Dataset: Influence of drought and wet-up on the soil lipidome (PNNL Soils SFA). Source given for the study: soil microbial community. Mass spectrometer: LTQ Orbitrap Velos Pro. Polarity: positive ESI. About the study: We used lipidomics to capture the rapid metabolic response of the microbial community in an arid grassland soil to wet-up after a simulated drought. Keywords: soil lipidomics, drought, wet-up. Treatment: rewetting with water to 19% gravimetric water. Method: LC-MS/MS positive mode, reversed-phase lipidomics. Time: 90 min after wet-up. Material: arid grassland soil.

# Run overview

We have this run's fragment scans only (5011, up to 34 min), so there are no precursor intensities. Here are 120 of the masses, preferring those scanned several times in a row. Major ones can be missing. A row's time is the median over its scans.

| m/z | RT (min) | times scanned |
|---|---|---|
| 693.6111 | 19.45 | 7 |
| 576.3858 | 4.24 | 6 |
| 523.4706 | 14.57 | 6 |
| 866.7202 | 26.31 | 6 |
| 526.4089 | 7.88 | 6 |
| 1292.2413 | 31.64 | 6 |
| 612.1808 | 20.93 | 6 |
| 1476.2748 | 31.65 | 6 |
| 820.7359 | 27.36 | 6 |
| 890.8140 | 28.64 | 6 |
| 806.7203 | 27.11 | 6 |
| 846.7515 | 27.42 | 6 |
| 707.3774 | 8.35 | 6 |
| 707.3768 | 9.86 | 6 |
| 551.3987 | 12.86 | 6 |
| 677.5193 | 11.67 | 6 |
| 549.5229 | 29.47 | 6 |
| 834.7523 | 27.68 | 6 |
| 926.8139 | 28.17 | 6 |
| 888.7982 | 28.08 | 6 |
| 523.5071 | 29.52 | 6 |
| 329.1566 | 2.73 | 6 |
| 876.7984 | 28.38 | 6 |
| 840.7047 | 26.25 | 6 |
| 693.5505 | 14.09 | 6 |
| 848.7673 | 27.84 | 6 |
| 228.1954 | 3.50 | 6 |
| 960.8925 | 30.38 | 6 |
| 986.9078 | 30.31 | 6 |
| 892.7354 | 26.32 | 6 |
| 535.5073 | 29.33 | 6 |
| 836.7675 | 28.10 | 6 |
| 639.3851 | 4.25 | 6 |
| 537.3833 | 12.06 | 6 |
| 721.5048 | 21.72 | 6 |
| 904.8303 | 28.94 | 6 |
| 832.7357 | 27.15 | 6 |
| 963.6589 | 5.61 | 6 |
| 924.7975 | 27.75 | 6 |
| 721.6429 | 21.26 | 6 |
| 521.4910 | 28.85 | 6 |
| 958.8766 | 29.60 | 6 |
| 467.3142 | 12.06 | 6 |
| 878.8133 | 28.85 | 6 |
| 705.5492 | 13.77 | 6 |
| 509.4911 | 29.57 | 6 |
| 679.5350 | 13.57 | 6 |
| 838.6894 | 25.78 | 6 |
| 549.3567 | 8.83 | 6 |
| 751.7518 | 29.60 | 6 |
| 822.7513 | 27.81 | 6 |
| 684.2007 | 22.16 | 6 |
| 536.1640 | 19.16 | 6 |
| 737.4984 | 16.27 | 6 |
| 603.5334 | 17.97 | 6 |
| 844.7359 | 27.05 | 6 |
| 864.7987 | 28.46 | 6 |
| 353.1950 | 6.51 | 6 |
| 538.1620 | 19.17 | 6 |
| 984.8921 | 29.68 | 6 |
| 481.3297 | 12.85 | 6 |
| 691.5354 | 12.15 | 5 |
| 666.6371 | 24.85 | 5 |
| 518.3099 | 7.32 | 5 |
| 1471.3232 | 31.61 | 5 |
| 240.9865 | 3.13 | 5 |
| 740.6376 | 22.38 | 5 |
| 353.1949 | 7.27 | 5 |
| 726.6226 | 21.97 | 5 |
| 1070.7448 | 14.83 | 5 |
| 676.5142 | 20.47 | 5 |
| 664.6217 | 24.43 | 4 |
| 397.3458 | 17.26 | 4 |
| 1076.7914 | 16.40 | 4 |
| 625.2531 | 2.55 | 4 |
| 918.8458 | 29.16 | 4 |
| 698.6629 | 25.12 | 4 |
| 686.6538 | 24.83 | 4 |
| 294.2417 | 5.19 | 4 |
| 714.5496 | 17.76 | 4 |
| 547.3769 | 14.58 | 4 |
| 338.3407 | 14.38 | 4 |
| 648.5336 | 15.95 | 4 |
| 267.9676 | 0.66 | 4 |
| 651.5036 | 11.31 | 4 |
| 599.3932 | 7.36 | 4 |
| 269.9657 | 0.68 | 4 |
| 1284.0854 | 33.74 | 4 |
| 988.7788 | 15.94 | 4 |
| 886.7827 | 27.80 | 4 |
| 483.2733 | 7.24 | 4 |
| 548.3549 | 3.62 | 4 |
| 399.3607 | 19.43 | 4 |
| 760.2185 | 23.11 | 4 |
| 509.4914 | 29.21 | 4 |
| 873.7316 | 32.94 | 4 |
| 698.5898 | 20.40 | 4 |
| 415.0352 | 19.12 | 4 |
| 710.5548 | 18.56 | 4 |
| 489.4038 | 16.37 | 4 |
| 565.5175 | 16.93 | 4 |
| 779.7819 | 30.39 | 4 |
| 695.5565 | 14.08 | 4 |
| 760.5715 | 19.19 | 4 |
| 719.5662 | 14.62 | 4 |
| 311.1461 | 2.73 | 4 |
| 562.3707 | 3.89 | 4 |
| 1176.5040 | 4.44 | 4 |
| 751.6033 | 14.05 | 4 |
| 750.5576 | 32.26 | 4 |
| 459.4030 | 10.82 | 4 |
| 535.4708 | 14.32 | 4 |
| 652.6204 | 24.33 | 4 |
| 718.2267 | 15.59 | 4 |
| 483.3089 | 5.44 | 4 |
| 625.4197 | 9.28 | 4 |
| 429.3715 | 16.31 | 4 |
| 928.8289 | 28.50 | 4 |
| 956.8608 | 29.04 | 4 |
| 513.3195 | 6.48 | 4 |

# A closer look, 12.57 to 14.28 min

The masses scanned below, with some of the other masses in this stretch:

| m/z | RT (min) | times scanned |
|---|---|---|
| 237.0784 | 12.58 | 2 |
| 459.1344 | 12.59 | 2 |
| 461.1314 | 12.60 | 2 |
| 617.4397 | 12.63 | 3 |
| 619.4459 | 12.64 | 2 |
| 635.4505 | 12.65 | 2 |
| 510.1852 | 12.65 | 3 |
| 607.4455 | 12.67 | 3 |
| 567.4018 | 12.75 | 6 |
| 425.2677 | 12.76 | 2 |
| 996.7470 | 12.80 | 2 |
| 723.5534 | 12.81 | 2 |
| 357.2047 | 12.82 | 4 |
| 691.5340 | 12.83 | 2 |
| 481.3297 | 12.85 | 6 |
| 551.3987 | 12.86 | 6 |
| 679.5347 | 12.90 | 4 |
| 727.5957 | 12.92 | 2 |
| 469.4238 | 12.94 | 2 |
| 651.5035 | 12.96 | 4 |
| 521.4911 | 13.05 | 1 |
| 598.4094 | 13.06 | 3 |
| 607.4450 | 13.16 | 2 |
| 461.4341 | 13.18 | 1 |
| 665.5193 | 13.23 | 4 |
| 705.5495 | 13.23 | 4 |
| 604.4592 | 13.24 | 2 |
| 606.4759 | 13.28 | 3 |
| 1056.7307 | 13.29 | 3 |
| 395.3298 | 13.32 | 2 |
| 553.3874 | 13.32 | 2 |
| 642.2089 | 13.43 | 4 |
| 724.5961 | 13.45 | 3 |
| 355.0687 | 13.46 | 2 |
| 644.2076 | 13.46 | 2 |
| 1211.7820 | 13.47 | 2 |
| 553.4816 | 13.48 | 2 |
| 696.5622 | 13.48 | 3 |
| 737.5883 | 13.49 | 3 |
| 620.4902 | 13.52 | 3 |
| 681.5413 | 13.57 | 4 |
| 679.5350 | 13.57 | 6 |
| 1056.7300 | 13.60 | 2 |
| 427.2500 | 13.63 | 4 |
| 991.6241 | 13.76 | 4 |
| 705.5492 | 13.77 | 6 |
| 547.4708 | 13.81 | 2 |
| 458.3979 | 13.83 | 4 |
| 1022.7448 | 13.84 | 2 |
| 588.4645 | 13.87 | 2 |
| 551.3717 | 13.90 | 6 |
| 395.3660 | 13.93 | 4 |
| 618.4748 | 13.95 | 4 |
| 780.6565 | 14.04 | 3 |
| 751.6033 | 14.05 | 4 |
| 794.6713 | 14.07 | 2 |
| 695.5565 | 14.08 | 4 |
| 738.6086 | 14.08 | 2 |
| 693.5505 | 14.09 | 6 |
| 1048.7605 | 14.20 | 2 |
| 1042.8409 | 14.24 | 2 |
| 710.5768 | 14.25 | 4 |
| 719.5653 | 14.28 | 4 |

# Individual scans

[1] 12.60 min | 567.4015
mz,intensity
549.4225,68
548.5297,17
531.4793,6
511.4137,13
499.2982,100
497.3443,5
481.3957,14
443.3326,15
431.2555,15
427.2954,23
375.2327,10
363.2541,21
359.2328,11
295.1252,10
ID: Tentative composition C36H55O5+. This scan alone may not settle the call. Some main peaks are unassigned, so the spectrum may be mixed.

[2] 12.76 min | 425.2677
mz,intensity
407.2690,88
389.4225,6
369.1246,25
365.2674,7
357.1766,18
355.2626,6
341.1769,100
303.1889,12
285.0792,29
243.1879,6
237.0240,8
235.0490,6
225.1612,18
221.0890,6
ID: Tentative composition C27H37O4+. This scan alone may not settle the call. Some main peaks are unassigned, so the spectrum may be mixed.

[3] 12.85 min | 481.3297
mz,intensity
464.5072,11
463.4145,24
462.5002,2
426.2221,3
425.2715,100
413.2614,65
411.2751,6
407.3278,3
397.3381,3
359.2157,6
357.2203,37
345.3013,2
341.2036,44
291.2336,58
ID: Tentative composition C31H45O4+. This scan alone may not settle the call. Some main peaks are unassigned, so the spectrum may be mixed.

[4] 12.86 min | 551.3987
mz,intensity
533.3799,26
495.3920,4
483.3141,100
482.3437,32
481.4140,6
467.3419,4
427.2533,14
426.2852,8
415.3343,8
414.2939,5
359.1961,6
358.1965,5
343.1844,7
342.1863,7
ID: Tentative composition C36H53O4+. The selected precursor is its M+2 isotope peak.

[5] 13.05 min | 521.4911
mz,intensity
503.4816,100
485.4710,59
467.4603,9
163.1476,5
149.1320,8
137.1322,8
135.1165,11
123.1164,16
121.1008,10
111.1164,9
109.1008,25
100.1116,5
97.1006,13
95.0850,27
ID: The ion is C34H65O3+.
Fragment ions: m/z 503.4816 C34H63O2+; m/z 485.4710 C34H61O+; m/z 467.4603 C34H59+; m/z 163.1476 C12H19+; m/z 149.1320 C11H17+; m/z 137.1322 C10H17+; m/z 135.1165 C10H15+; m/z 123.1164 C9H15+; m/z 121.1008 C9H13+; m/z 111.1164 C8H15+; m/z 109.1008 C8H13+; m/z 97.1006 C7H13+; m/z 95.0850 C7H11+

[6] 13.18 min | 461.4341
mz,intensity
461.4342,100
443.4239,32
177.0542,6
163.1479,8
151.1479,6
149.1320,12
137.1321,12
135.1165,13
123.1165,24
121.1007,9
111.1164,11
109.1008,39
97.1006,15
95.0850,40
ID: Tentative composition C31H57O2+.
Fragment ions: m/z 461.4342 precursor; m/z 443.4239 C31H55O+; m/z 163.1479 C12H19+; m/z 151.1479 C11H19+; m/z 149.1320 C11H17+; m/z 137.1321 C10H17+; m/z 135.1165 C10H15+; m/z 123.1165 C9H15+; m/z 121.1007 C9H13+; m/z 111.1164 C8H15+; m/z 109.1008 C8H13+; m/z 97.1006 C7H13+; m/z 95.0850 C7H11+

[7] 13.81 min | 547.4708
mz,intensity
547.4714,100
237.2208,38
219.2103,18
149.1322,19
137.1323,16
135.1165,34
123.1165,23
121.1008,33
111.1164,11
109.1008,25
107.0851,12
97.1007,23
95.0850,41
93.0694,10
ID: The ion is C35H63O4+.
Fragment ions: m/z 547.4714 precursor; m/z 237.2208 C16H29O+; m/z 219.2103 C16H27+; m/z 149.1322 C11H17+; m/z 137.1323 C10H17+; m/z 135.1165 C10H15+; m/z 123.1165 C9H15+; m/z 121.1008 C9H13+; m/z 111.1164 C8H15+; m/z 109.1008 C8H13+; m/z 107.0851 C8H11+; m/z 97.1007 C7H13+; m/z 95.0850 C7H11+; m/z 93.0694 C7H9+

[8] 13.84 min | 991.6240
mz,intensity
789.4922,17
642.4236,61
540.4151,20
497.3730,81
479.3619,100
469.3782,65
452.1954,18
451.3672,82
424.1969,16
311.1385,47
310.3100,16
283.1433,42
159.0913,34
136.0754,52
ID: Fragments with one fitting formula: 159.0913 C10H11N2+, 136.0754 C8H10NO+.

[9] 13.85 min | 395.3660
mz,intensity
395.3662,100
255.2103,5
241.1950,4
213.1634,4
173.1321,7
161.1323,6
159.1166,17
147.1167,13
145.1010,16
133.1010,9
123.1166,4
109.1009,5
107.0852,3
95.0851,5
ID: Tentative composition C29H47+.
Structure candidates, most likely first: Ikshusterol, CCC(CCC(C)C1CCC2C3C(O)C=C4CC(O)CCC4(C)C3CCC12C)C(C)C as [M+H-2H2O]+: 19%; Stigmast-4-ene-3,6-diol, CCC(CCC(C)C1CCC2C3CC(O)C4=CC(O)CCC4(C)C3CCC12C)C(C)C as [M+H-2H2O]+: 4%; CCC(CCC(C)C1CCC2C3C=CC4=CC=CCC4(C)C3CCC12C)C(C)C as [M+H]+: 4%; other: 73%
Fragment ions: m/z 395.3662 precursor; m/z 255.2103 C19H27+; m/z 241.1950 C18H25+; m/z 213.1634 C16H21+; m/z 173.1321 C13H17+; m/z 161.1323 C12H17+; m/z 159.1166 C12H15+; m/z 147.1167 C11H15+; m/z 145.1010 C11H13+; m/z 133.1010 C10H13+; m/z 123.1166 C9H15+; m/z 109.1009 C8H13+; m/z 107.0852 C8H11+; m/z 95.0851 C7H11+

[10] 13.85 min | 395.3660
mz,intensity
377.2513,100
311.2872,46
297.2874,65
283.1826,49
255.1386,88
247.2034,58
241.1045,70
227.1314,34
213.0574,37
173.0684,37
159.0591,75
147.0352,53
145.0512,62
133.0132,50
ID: Tentative composition C29H47+. This scan alone may not settle the call. Some main peaks are unassigned, so the spectrum may be mixed.

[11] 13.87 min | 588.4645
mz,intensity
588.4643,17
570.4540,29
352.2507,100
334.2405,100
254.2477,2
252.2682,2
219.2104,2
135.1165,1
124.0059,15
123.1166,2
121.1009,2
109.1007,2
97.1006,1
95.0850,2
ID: [M+H]+ of C33H65NO5S; a weak lead is CCCCCCC=CCCCCCCCC(=O)NC(CS(=O)(=O)O)C(O)CCCCCCCCCCCCCC or something close to it.
Fragment ions: m/z 588.4643 precursor; m/z 570.4540 C33H64NO4S+; m/z 352.2507 C17H38NO4S+; m/z 334.2405 C17H36NO3S+; m/z 124.0059 C2H6NO3S+

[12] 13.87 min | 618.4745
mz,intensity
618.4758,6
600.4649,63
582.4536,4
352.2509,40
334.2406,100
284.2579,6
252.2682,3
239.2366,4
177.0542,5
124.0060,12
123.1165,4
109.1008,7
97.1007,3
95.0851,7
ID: [M+H]+ of C34H67NO6S; a weak lead is CCCCCCCCCCCC=CCCCCCCC(O)C(=O)NC(CS(=O)(=O)O)C(O)CCCCCCCCCC or something close to it. Likely class: Fatty Acyls.
Fragment ions: m/z 618.4758 precursor; m/z 600.4649 C34H66NO5S+; m/z 582.4536 C34H64NO4S+; m/z 352.2509 C17H38NO4S+; m/z 334.2406 C17H36NO3S+; m/z 284.2579 C17H34NO2+; m/z 177.0542 C10H9O3+; m/z 124.0060 C2H6NO3S+; m/z 123.1165 C9H15+; m/z 109.1008 C8H13+; m/z 95.0851 C7H11+

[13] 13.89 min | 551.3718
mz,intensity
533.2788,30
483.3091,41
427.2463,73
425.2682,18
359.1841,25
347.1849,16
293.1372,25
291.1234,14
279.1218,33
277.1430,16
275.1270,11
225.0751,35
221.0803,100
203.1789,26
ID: Tentative composition C35H51O5+. Likely class: Prenol lipids.
Structure candidates for C35H50O5 [M+H]+, most likely first: CC(C)=CCCC1(C)C(CC=C(C)C)CC2(CC=C(C)C)C(=O)C1(C(=O)C(C)C)C(=O)C1=C2OC(C)(C)C2OC12 (in silico): 6%; CC(C)=CCCC(C)=CCC12CC3C(C4OC4(C)C)C(CC=C(C)C)(C1=O)C(=O)C(C(=O)C(C)C)(C2=O)C3(C)C: 4%; other: 90%
Fragment ions: m/z 483.3091 C30H43O5+; m/z 427.2463 C26H35O5+; m/z 425.2682 C27H37O4+; m/z 359.1841 C21H27O5+; m/z 347.1849 C20H27O5+; m/z 293.1372 C16H21O5+; m/z 279.1218 C15H19O5+; m/z 277.1430 C16H21O4+; m/z 275.1270 C16H19O4+; m/z 225.0751 C11H13O5+; m/z 221.0803 C12H13O4+; m/z 203.1789 C15H23+

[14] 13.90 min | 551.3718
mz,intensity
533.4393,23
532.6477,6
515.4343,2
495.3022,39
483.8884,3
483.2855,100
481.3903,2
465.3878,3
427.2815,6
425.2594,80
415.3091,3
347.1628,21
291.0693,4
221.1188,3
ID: Tentative composition C35H51O5+. This scan alone may not settle the call. Some main peaks are unassigned, so the spectrum may be mixed.

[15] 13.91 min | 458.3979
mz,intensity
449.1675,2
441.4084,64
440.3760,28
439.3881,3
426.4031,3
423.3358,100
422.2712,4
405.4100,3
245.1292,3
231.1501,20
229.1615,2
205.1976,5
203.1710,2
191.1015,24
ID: The ion is C30H52NO2+. This scan alone may not settle the call. Some main peaks are unassigned, so the spectrum may be mixed.

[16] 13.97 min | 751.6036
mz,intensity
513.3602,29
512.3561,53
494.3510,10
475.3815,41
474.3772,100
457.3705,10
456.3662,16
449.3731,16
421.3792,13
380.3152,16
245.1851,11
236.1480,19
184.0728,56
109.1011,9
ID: Fragments with one fitting formula: 109.1011 C8H13+.

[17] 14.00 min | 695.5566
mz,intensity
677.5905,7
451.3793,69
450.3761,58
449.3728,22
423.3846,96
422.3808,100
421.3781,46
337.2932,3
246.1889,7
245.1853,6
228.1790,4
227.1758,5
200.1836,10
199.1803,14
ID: Reads as inorganic or metal-containing ion. This scan alone may not settle the call.

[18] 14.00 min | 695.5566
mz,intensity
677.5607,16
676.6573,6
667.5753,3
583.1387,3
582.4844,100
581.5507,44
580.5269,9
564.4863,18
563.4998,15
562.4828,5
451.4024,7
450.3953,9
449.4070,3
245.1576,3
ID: Reads as inorganic or metal-containing ion. This scan alone may not settle the call.

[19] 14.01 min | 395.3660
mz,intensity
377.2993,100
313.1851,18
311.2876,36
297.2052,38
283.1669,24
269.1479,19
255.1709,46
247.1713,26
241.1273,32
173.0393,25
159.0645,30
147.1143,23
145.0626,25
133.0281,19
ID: Tentative composition C29H47+. This scan alone may not settle the call. Some main peaks are unassigned, so the spectrum may be mixed.

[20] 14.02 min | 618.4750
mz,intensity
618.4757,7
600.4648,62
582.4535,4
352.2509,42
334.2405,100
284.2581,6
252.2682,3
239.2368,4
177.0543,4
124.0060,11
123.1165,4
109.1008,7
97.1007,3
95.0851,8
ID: [M+H]+ of C34H67NO6S; a weak lead is CCCCCCCCCCCC=CCCCCCCC(O)C(=O)NC(CS(=O)(=O)O)C(O)CCCCCCCCCC or something close to it.
Fragment ions: m/z 618.4757 precursor; m/z 600.4648 C34H66NO5S+; m/z 582.4535 C34H64NO4S+; m/z 352.2509 C17H38NO4S+; m/z 334.2405 C17H36NO3S+; m/z 284.2581 C17H34NO2+; m/z 177.0543 C10H9O3+; m/z 124.0060 C2H6NO3S+; m/z 123.1165 C9H15+; m/z 109.1008 C8H13+; m/z 95.0851 C7H11+

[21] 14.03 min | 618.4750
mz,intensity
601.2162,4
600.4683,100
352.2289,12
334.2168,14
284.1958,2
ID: The ion is C34H68NO6S+. This scan alone may not settle the call.

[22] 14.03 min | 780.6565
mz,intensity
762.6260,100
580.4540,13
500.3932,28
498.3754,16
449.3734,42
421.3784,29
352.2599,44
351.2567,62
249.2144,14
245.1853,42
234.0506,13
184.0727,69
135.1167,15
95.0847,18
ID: Fragments with one fitting formula: 135.1167 C10H15+, 95.0847 C7H11+.

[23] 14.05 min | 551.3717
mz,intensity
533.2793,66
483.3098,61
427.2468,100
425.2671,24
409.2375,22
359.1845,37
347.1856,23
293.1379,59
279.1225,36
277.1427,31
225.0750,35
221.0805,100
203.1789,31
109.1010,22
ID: Tentative composition C35H51O5+.
Structure candidates for C35H50O5 [M+H]+, most likely first: CC(C)=CCCC1(C)C(CC=C(C)C)CC2(CC=C(C)C)C(=O)C1(C(=O)C(C)C)C(=O)C1=C2OC(C)(C)C2OC12 (in silico): 6%; CC(C)=CCCC(C)=CCC12CC3C(C4OC4(C)C)C(CC=C(C)C)(C1=O)C(=O)C(C(=O)C(C)C)(C2=O)C3(C)C: 4%; other: 90%
Fragment ions: m/z 483.3098 C30H43O5+; m/z 427.2468 C26H35O5+; m/z 425.2671 C27H37O4+; m/z 409.2375 C26H33O4+; m/z 359.1845 C21H27O5+; m/z 347.1856 C20H27O5+; m/z 293.1379 C16H21O5+; m/z 279.1225 C15H19O5+; m/z 277.1427 C16H21O4+; m/z 225.0750 C11H13O5+; m/z 221.0805 C12H13O4+; m/z 203.1789 C15H23+; m/z 109.1010 C8H13+

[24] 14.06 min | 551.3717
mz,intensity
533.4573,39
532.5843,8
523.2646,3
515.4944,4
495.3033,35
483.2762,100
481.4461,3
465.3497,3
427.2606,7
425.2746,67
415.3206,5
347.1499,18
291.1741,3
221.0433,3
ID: Tentative composition C35H51O5+. This scan alone may not settle the call. Some main peaks are unassigned, so the spectrum may be mixed.

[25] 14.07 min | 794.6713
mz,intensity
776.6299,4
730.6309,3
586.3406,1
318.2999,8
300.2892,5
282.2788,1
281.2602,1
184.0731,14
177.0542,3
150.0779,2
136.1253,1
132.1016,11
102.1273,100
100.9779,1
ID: Fragments with one fitting formula: 132.1016 C6H14NO2+, 102.1273 C6H16N+.

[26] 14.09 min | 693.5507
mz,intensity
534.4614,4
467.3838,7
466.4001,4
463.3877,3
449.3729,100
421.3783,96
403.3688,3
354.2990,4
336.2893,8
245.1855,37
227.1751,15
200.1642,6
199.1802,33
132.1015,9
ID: Ranked ion formulas (unconfirmed): C37H78N2O7P+ 0.18. Fragments with one fitting formula: 132.1015 C6H14NO2+.

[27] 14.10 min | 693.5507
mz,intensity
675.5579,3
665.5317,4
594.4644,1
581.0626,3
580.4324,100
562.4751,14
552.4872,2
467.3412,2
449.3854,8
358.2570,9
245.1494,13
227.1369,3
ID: Ranked ion formulas (unconfirmed): C37H78N2O7P+ 0.28.

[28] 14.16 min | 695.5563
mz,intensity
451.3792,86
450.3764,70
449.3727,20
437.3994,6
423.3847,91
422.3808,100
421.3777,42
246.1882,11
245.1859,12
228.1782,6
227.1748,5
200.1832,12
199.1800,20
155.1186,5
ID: Reads as inorganic or metal-containing ion. This scan alone may not settle the call.

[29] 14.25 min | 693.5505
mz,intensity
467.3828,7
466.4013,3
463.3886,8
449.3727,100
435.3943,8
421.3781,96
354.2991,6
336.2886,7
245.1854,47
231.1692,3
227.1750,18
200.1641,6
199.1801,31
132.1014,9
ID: Ranked ion formulas (unconfirmed): C37H78N2O7P+ 0.20. Fragments with one fitting formula: 132.1014 C6H14NO2+.

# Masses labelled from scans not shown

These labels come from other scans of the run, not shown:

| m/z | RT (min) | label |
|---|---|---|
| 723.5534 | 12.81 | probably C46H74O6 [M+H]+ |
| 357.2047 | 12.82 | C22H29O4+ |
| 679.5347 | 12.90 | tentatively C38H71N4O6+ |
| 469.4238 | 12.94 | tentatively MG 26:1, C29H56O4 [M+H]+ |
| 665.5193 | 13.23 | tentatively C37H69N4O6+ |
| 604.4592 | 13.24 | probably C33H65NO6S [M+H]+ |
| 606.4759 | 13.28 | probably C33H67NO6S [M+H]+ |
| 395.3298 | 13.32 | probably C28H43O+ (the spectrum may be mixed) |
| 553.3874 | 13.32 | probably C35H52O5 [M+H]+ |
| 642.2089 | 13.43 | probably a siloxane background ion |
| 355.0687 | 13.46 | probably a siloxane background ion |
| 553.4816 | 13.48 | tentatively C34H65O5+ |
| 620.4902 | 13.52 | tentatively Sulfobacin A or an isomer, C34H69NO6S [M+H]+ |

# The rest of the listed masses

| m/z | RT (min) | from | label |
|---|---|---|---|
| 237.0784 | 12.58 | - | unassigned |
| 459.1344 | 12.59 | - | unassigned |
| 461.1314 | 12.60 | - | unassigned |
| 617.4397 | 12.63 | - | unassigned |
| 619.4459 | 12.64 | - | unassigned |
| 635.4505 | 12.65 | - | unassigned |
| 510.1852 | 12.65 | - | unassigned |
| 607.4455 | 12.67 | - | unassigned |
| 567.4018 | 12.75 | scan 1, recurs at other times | tentatively C36H55O5+ (the spectrum may be mixed) (perhaps background, or a peak's tail) |
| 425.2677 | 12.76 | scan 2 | tentatively C27H37O4+ (the spectrum may be mixed) |
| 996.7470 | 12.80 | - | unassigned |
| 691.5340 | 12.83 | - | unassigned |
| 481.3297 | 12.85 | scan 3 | tentatively C31H45O4+ (the spectrum may be mixed) |
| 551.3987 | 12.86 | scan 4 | perhaps an isotope peak of C36H53O4+ |
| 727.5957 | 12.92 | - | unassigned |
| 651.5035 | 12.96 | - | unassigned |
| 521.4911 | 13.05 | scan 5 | C34H65O3+ |
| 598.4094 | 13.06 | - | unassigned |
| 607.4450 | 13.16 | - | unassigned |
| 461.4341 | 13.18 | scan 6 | tentatively C31H57O2+ |
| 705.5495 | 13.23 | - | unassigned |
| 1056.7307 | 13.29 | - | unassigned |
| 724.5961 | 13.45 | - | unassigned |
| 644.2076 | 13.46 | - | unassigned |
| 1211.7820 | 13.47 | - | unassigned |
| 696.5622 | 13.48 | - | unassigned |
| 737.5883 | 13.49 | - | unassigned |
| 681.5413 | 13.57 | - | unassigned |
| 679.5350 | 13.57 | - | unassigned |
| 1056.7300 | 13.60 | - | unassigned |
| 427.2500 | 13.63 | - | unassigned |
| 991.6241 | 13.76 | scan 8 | unassigned |
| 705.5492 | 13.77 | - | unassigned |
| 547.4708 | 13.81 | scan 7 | C35H63O4+ |
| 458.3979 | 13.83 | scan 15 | probably C30H52NO2+ (the spectrum may be mixed) |
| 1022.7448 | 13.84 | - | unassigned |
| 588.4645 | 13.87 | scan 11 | tentatively CCCCCCC=CCCCCCCCC(=O)NC(CS(=O)(=O)O)C(O)CCCCCCCCCCCCCC or an isomer, C33H65NO5S [M+H]+ |
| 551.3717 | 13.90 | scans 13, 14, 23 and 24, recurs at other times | tentatively C35H51O5+ (perhaps background, or a peak's tail) |
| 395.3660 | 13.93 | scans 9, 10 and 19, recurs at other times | tentatively C29H47+ (perhaps background, or a peak's tail) |
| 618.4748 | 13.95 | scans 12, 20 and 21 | tentatively CCCCCCCCCCCC=CCCCCCCC(O)C(=O)NC(CS(=O)(=O)O)C(O)CCCCCCCCCC or an isomer, C34H67NO6S [M+H]+ |
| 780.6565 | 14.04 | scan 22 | unassigned |
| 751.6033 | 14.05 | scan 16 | unassigned |
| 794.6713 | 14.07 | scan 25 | unassigned |
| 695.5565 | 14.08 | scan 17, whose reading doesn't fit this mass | unassigned |
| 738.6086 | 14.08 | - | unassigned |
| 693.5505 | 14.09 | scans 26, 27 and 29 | unassigned |
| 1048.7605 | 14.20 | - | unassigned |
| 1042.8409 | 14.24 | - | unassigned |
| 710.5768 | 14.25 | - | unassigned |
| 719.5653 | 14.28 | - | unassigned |